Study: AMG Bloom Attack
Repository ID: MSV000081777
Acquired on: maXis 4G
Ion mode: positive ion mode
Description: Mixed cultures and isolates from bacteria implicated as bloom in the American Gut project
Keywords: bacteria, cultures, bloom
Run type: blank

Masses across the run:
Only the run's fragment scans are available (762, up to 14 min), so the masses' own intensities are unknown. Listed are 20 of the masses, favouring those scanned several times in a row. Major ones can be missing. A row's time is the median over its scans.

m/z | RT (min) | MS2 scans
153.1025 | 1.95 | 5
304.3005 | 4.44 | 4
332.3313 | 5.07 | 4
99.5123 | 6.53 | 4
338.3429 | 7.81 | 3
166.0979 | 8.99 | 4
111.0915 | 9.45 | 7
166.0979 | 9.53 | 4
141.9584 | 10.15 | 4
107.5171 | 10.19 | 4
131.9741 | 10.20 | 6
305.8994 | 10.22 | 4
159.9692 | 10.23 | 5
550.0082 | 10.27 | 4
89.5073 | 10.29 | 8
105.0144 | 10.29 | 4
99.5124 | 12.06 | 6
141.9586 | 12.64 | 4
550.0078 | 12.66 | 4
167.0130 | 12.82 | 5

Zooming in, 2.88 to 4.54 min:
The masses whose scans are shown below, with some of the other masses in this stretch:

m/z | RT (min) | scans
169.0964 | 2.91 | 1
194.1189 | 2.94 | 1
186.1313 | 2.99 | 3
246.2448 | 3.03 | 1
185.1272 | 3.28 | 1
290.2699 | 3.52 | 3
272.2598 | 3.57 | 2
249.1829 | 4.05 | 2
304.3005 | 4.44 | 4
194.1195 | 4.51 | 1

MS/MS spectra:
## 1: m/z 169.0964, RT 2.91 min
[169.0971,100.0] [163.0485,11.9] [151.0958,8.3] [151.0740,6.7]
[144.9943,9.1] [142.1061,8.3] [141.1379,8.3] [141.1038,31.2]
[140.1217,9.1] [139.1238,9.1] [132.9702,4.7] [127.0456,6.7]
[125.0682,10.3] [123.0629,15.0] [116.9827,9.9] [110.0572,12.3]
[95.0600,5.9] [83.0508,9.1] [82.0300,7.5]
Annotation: No annotation.

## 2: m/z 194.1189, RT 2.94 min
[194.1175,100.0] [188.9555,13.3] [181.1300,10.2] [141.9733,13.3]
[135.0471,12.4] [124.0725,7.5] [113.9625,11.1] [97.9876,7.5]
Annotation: Ion formula probably C11H16NO2+. A better scan would help confirm this.

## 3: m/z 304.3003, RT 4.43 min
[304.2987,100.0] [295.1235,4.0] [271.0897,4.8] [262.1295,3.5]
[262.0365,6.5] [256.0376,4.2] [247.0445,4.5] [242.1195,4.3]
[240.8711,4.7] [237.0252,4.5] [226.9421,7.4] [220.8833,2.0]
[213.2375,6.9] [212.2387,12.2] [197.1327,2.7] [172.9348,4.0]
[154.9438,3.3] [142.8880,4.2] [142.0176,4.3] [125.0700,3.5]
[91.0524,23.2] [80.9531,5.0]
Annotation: The ion is C21H38N+.

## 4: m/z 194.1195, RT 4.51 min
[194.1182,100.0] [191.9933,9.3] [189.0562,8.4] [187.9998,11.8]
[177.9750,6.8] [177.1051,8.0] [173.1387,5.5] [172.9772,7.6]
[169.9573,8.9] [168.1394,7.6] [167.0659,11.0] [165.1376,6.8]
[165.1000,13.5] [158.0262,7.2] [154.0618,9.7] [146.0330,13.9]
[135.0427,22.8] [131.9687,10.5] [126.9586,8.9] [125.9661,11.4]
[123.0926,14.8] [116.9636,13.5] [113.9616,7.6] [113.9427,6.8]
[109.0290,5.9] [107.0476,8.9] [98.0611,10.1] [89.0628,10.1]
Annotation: Ion formula probably C11H16NO2+. A better scan would help confirm this.

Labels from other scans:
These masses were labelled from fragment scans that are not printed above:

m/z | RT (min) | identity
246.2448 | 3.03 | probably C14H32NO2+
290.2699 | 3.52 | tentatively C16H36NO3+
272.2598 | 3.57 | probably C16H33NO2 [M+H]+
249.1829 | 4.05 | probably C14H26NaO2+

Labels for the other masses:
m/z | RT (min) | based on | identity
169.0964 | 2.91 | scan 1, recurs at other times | no label (perhaps background, or a peak's tail)
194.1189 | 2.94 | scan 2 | tentatively C11H16NO2+
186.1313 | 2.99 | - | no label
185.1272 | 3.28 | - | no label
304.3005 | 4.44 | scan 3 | probably C21H38N+
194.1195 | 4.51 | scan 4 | tentatively C11H16NO2+